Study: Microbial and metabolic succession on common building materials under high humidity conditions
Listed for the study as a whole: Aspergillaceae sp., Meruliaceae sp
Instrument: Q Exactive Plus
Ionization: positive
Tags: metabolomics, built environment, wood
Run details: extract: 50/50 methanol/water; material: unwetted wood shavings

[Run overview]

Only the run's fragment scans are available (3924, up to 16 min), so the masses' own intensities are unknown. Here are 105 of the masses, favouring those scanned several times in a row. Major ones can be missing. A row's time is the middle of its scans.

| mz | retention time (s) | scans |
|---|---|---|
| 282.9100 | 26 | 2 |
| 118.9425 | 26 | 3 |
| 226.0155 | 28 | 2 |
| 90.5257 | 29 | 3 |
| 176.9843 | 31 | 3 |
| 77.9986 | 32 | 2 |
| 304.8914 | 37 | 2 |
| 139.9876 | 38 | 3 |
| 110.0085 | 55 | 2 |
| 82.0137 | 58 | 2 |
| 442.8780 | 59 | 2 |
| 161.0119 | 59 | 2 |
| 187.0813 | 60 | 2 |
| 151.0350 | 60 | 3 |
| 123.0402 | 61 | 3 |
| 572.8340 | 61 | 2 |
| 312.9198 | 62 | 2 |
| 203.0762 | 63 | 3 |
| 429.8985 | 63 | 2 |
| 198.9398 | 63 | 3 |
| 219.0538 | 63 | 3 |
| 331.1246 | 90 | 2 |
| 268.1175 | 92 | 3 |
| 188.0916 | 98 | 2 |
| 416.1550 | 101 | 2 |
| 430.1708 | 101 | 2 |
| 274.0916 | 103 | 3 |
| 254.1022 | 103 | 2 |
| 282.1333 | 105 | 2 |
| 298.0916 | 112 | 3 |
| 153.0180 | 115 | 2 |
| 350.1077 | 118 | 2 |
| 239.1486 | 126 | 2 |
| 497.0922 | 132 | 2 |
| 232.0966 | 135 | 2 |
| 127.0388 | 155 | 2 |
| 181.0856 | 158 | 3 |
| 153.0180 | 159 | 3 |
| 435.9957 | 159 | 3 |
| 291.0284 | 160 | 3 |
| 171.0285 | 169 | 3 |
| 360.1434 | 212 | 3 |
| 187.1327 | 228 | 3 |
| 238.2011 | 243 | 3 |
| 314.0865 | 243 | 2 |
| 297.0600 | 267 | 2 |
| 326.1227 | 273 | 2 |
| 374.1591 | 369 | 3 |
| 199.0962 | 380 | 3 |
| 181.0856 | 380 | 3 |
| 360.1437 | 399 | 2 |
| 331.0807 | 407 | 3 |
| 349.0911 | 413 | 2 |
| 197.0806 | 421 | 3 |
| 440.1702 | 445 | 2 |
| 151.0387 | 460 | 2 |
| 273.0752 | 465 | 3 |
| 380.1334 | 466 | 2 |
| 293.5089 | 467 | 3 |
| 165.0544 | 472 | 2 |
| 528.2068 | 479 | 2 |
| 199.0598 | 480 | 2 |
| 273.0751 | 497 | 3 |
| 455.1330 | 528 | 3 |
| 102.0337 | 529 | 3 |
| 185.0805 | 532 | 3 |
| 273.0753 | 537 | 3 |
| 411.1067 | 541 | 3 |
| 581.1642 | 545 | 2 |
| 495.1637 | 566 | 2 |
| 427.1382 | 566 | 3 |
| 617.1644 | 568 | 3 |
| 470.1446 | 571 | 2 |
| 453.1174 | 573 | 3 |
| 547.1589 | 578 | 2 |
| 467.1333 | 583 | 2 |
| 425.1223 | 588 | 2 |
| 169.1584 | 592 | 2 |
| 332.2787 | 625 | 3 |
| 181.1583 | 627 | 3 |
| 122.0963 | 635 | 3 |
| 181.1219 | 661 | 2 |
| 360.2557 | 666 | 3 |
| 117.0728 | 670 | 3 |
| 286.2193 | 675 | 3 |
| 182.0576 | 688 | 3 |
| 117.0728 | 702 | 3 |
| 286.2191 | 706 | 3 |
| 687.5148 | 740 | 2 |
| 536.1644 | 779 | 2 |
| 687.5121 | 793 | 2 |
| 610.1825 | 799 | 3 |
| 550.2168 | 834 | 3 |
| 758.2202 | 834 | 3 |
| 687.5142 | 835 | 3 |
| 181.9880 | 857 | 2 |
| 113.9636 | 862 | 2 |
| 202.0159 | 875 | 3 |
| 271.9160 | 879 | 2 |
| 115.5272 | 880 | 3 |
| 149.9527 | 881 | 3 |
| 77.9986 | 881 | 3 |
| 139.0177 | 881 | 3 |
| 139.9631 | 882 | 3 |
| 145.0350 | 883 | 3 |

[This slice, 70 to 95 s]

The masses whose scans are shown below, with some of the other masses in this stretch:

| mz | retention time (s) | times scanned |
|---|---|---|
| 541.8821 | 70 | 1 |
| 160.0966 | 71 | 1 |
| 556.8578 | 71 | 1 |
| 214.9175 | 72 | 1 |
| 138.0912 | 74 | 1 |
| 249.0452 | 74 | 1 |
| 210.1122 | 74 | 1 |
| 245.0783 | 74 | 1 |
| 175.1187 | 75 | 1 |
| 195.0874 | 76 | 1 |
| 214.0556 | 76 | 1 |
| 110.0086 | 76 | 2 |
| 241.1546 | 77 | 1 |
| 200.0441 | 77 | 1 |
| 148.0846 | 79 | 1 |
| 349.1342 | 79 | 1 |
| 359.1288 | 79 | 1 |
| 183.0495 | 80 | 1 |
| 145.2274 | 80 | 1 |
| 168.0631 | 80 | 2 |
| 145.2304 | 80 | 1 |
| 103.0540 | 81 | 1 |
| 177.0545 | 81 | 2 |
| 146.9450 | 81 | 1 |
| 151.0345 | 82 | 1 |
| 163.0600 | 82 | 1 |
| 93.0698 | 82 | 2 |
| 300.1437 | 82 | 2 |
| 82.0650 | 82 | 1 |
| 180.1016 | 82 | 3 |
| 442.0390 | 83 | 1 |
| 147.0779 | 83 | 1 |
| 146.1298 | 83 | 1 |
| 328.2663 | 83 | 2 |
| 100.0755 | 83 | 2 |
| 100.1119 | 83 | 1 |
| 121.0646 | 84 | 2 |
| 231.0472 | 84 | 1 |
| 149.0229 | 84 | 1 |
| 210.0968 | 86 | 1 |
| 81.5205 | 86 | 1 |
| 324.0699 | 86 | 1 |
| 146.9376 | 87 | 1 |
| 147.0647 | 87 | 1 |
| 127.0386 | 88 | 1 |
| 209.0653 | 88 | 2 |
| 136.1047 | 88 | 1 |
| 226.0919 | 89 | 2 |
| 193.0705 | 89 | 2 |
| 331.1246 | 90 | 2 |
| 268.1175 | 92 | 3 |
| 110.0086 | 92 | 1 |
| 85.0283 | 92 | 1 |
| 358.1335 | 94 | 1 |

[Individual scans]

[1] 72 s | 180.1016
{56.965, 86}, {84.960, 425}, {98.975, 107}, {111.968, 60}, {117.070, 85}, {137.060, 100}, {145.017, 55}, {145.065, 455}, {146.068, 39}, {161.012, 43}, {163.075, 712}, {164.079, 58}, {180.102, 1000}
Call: Ion formula C10H14NO2+; adduct and structure open. Confidence 1.00.
Peak formulas, by exact mass:
m/z 117.070 C9H9+ (CH5NO2 lost)
m/z 137.060 C8H9O2+ (C2H5N lost)
m/z 145.065 C10H9O+ (H2O + NH3 lost)
m/z 163.075 C10H11O2+ (NH3 lost)
m/z 180.102 precursor

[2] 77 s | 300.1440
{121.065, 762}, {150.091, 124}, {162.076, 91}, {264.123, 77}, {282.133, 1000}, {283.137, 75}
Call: C14H22NO6+; most likely C14H21NO6 as [M+H]+. No structure assigned. Confidence 1.00.
Structure candidates for C14H21NO6 [M+H]+, most likely first:
0.06 Oc1ccc(CCNCC2(O)OCC(O)C(O)C2O)cc1 (in silico)
0.05 OCC1OC(O)(CNCCc2ccc(O)cc2)C(O)C1O (in silico)
0.89 not listed
Peak formulas, by exact mass:
m/z 121.065 C8H9O+
m/z 150.091 C9H12NO+
m/z 162.076 C6H12NO4+
m/z 264.123 C14H18NO4+ (2 H2O lost)
m/z 282.133 C14H20NO5+ (H2O lost)

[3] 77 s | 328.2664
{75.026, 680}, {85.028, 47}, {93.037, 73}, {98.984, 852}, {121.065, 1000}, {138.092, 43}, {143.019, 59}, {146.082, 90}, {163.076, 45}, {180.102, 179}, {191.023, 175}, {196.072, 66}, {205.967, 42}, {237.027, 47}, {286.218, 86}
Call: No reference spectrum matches. No confident formula. By mass alone: 121.065 C8H9O+.

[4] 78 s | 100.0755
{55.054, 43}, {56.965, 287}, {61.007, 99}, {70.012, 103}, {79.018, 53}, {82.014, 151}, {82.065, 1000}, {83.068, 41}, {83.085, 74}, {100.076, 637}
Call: Ion formula C5H10NO+; adduct and structure open. Possibly formed in the source. Confidence 0.98.
Peak formulas, by exact mass:
m/z 55.054 C4H7+ (CH3NO lost)
m/z 82.065 C5H8N+ (H2O lost)
m/z 100.076 precursor

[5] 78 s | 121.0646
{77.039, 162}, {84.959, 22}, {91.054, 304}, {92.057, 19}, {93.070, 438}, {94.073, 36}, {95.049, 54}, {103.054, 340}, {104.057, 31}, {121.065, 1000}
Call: Ion formula C8H9O+; adduct and structure open. Confidence 1.00.
Peak formulas, by exact mass:
m/z 77.039 C6H5+ (C2H4O lost)
m/z 91.054 C7H7+ (CH2O lost)
m/z 93.070 C7H9+ (CO lost)
m/z 95.049 C6H7O+ (C2H2 lost)
m/z 103.054 C8H7+ (H2O lost)
m/z 121.065 precursor

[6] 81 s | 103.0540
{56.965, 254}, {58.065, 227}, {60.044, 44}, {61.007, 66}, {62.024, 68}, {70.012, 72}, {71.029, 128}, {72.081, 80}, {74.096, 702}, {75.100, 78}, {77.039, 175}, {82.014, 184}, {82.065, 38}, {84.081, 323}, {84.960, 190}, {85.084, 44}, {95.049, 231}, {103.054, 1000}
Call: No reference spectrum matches. No confident formula. By mass alone: 77.039 C6H5+.

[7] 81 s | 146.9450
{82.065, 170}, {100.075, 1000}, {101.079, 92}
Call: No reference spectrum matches. No confident formula.

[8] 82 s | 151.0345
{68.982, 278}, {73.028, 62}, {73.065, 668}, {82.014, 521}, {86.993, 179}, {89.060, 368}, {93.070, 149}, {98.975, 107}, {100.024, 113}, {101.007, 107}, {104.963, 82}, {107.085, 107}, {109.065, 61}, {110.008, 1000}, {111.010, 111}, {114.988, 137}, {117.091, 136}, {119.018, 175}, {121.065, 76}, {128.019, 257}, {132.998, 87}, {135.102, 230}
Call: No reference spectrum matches. No confident formula. By mass alone: 73.028 C3H5O2+.

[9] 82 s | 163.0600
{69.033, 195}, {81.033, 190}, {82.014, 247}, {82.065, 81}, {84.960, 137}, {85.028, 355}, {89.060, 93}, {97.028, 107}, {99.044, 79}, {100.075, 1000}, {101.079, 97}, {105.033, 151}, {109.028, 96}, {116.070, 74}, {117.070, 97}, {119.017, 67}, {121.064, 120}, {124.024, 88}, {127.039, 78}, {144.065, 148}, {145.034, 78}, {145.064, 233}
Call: Ion formula C6H11O5+; adduct and structure open.

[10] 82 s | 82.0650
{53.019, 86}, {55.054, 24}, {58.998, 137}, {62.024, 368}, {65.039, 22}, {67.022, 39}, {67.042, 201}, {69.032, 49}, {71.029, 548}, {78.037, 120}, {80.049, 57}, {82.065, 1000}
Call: Ion formula C5H8N+; adduct and structure open. This scan alone may not settle the call.

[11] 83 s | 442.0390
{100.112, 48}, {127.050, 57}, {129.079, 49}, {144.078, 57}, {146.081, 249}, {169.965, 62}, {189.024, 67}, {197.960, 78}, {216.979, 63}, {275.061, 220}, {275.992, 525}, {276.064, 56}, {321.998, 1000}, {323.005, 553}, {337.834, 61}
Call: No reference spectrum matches. Candidate ion formulas, none certain: C12H16N3O13S+ 0.16. By mass alone: 146.081 C6H12NO3+, 127.050 C5H7N2O2+.

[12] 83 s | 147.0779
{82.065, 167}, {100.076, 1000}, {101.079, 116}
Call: Best ion formula, uncertain: C8H12NaO+. This ion alone may not settle the call. Some main peaks are unassigned, so the spectrum may be mixed.

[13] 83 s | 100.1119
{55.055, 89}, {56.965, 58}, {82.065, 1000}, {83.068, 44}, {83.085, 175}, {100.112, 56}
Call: Ion formula C6H14N+; adduct and structure open. This scan alone may not settle the call. Some main peaks are unassigned, so the spectrum may be mixed.

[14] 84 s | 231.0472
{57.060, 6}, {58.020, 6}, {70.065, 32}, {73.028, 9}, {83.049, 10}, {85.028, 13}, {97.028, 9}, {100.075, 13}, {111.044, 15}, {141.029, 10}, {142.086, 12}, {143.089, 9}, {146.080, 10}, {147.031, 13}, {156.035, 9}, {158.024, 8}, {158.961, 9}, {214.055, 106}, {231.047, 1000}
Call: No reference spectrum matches. No confident formula. By mass alone: 141.029 C5H5N2O3+, 85.028 C4H5O2+, 73.028 C3H5O2+.

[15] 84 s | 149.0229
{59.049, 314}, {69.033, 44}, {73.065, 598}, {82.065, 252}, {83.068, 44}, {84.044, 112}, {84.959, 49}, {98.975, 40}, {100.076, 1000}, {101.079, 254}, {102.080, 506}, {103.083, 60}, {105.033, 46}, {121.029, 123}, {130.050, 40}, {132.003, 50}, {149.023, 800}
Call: Ion formula C8H5O3+; adduct and structure open. This scan alone may not settle the call. Some main peaks are unassigned, so the spectrum may be mixed.

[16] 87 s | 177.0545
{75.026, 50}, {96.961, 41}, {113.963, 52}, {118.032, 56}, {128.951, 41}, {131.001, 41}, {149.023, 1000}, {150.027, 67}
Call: [M+H-H2O]+ of C10H10O4; probably Monoethyl phthalate, CCOC(=O)c1ccccc1C(=O)O or a near isomer. Confidence 0.79.
Structure candidates for C10H10O4 [M+H-H2O]+, most likely first:
0.37 Monoethyl phthalate, CCOC(=O)c1ccccc1C(=O)O
0.63 not listed
Peak formulas, by exact mass:
m/z 149.023 C8H5O3+ (C2H4 lost)

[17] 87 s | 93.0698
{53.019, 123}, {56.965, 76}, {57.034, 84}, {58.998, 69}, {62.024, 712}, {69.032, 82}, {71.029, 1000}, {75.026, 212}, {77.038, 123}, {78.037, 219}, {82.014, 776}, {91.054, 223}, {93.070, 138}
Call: Best ion formula, uncertain: C7H9+. Some main peaks are unassigned, so the spectrum may be mixed.

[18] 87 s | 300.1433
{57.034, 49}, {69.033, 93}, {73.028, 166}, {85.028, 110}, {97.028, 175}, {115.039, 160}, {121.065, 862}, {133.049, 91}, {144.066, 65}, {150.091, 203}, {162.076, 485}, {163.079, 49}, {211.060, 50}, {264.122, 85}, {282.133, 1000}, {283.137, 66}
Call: C14H22NO6+; most likely C14H21NO6 as [M+H]+. No structure assigned. Confidence 0.95.
Structure candidates for C14H21NO6 [M+H]+, most likely first:
0.06 Oc1ccc(CCNCC2(O)OCC(O)C(O)C2O)cc1 (in silico)
0.05 OCC1OC(O)(CNCCc2ccc(O)cc2)C(O)C1O (in silico)
0.89 not listed
Peak formulas, by exact mass:
m/z 57.034 C3H5O+
m/z 69.033 C4H5O+
m/z 73.028 C3H5O2+
m/z 85.028 C4H5O2+
m/z 97.028 C5H5O2+
m/z 115.039 C5H7O3+
m/z 121.065 C8H9O+
m/z 133.049 C5H9O4+
m/z 144.066 C6H10NO3+
m/z 150.091 C9H12NO+
m/z 162.076 C6H12NO4+
m/z 211.060 C10H11O5+ (C4H11NO lost)
m/z 264.122 C14H18NO4+ (2 H2O lost)
m/z 282.133 C14H20NO5+ (H2O lost)

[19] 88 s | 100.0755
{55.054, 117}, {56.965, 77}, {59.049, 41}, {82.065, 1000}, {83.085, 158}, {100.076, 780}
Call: C5H10NO+; most likely C5H9NO as [M+H]+. No structure assigned. Confidence 0.97.
Peak formulas, by exact mass:
m/z 55.054 C4H7+ (CH3NO lost)
m/z 59.049 C3H7O+ (C2H3N lost)
m/z 82.065 C5H8N+ (H2O lost)
m/z 100.076 precursor

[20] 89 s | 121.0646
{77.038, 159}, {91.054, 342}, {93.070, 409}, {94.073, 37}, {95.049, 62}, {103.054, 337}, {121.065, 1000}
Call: Ion formula C8H9O+; adduct and structure open. Confidence 1.00.
Peak formulas, by exact mass:
m/z 77.038 C6H5+ (C2H4O lost)
m/z 91.054 C7H7+ (CH2O lost)
m/z 93.070 C7H9+ (CO lost)
m/z 95.049 C6H7O+ (C2H2 lost)
m/z 103.054 C8H7+ (H2O lost)
m/z 121.065 precursor

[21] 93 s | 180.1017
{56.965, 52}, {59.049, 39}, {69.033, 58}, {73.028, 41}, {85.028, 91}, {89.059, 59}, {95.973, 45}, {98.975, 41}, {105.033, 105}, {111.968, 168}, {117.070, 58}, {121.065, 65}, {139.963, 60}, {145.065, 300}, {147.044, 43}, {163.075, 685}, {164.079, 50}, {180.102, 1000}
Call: Ion formula C10H14NO2+; adduct and structure open. Confidence 1.00.
Peak formulas, by exact mass:
m/z 59.049 C3H7O+
m/z 69.033 C4H5O+
m/z 73.028 C3H5O2+
m/z 85.028 C4H5O2+ (C6H9N lost)
m/z 105.033 C7H5O+ (C3H9NO lost)
m/z 117.070 C9H9+ (CH5NO2 lost)
m/z 121.065 C8H9O+ (C2H5NO lost)
m/z 145.065 C10H9O+ (H2O + NH3 lost)
m/z 163.075 C10H11O2+ (NH3 lost)
m/z 180.102 precursor

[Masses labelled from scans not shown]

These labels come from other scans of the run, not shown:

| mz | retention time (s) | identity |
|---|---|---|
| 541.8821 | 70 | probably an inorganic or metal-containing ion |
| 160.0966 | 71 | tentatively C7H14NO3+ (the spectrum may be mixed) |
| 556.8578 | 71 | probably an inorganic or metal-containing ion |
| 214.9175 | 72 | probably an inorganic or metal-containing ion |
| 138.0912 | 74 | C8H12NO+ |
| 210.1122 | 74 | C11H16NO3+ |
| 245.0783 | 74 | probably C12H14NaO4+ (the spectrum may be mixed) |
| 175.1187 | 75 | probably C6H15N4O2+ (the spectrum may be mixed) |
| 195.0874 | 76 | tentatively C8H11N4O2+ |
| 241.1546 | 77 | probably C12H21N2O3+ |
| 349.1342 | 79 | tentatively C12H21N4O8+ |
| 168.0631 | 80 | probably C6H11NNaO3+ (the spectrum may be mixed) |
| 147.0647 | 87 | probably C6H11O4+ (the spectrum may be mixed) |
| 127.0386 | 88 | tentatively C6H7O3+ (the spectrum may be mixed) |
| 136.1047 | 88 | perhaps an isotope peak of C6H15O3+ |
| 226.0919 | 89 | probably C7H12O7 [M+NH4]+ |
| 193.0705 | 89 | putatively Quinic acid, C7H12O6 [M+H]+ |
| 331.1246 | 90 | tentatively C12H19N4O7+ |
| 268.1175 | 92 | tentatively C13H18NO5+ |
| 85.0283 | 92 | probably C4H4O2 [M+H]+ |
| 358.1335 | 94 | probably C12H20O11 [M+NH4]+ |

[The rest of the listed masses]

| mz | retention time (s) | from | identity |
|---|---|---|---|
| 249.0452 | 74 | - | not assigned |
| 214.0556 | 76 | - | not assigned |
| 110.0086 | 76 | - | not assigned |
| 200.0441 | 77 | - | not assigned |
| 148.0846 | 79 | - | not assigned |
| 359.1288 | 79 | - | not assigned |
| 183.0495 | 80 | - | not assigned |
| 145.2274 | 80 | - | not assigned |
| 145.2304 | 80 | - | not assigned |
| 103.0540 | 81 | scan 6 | not assigned |
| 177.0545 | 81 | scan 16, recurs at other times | likely Monoethyl phthalate or an isomer, C10H10O4 [M+H-H2O]+, usually a lab contaminant (perhaps background, or a peak's tail) |
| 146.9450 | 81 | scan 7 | not assigned |
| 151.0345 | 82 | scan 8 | not assigned |
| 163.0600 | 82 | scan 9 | probably C6H11O5+ |
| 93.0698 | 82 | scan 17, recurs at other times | tentatively C7H9+ (the spectrum may be mixed) (perhaps background, or a peak's tail) |
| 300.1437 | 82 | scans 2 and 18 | probably C14H21NO6 [M+H]+ |
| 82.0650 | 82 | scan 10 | probably C5H8N+ |
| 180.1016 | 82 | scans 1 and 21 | C10H14NO2+ |
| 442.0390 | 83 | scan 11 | not assigned |
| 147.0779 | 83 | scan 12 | tentatively C8H12NaO+ (the spectrum may be mixed) |
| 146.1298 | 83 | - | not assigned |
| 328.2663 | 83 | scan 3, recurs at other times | not assigned (perhaps background, or a peak's tail) |
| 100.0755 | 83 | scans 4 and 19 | probably C5H9NO [M+H]+ |
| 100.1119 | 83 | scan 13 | probably C6H14N+ (the spectrum may be mixed) |
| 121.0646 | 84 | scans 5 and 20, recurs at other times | C8H9O+ (perhaps background, or a peak's tail) |
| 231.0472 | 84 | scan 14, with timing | probably [M+Na]+ of the molecule that gives 226.0919 (C7H12O7) |
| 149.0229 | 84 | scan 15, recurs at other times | probably C8H5O3+ (the spectrum may be mixed) (perhaps background, or a peak's tail) |
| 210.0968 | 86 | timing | probably [M+NH4]+ of the molecule that gives 193.0705 (putatively Quinic acid) |
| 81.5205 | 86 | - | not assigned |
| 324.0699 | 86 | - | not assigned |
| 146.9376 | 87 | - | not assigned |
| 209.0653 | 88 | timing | probably [M+H]+ of the molecule that gives 226.0919 (C7H12O7) |
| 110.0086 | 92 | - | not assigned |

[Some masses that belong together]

- At 89 s, 3 masses probably come from one molecule, C7H12O7: 226.0919 [M+NH4]+, 209.0653 [M+H]+ and 231.0472 [M+Na]+.
- At 89 s, 2 masses probably come from one molecule, putatively Quinic acid (C7H12O6): 193.0705 [M+H]+ and 210.0968 [M+NH4]+.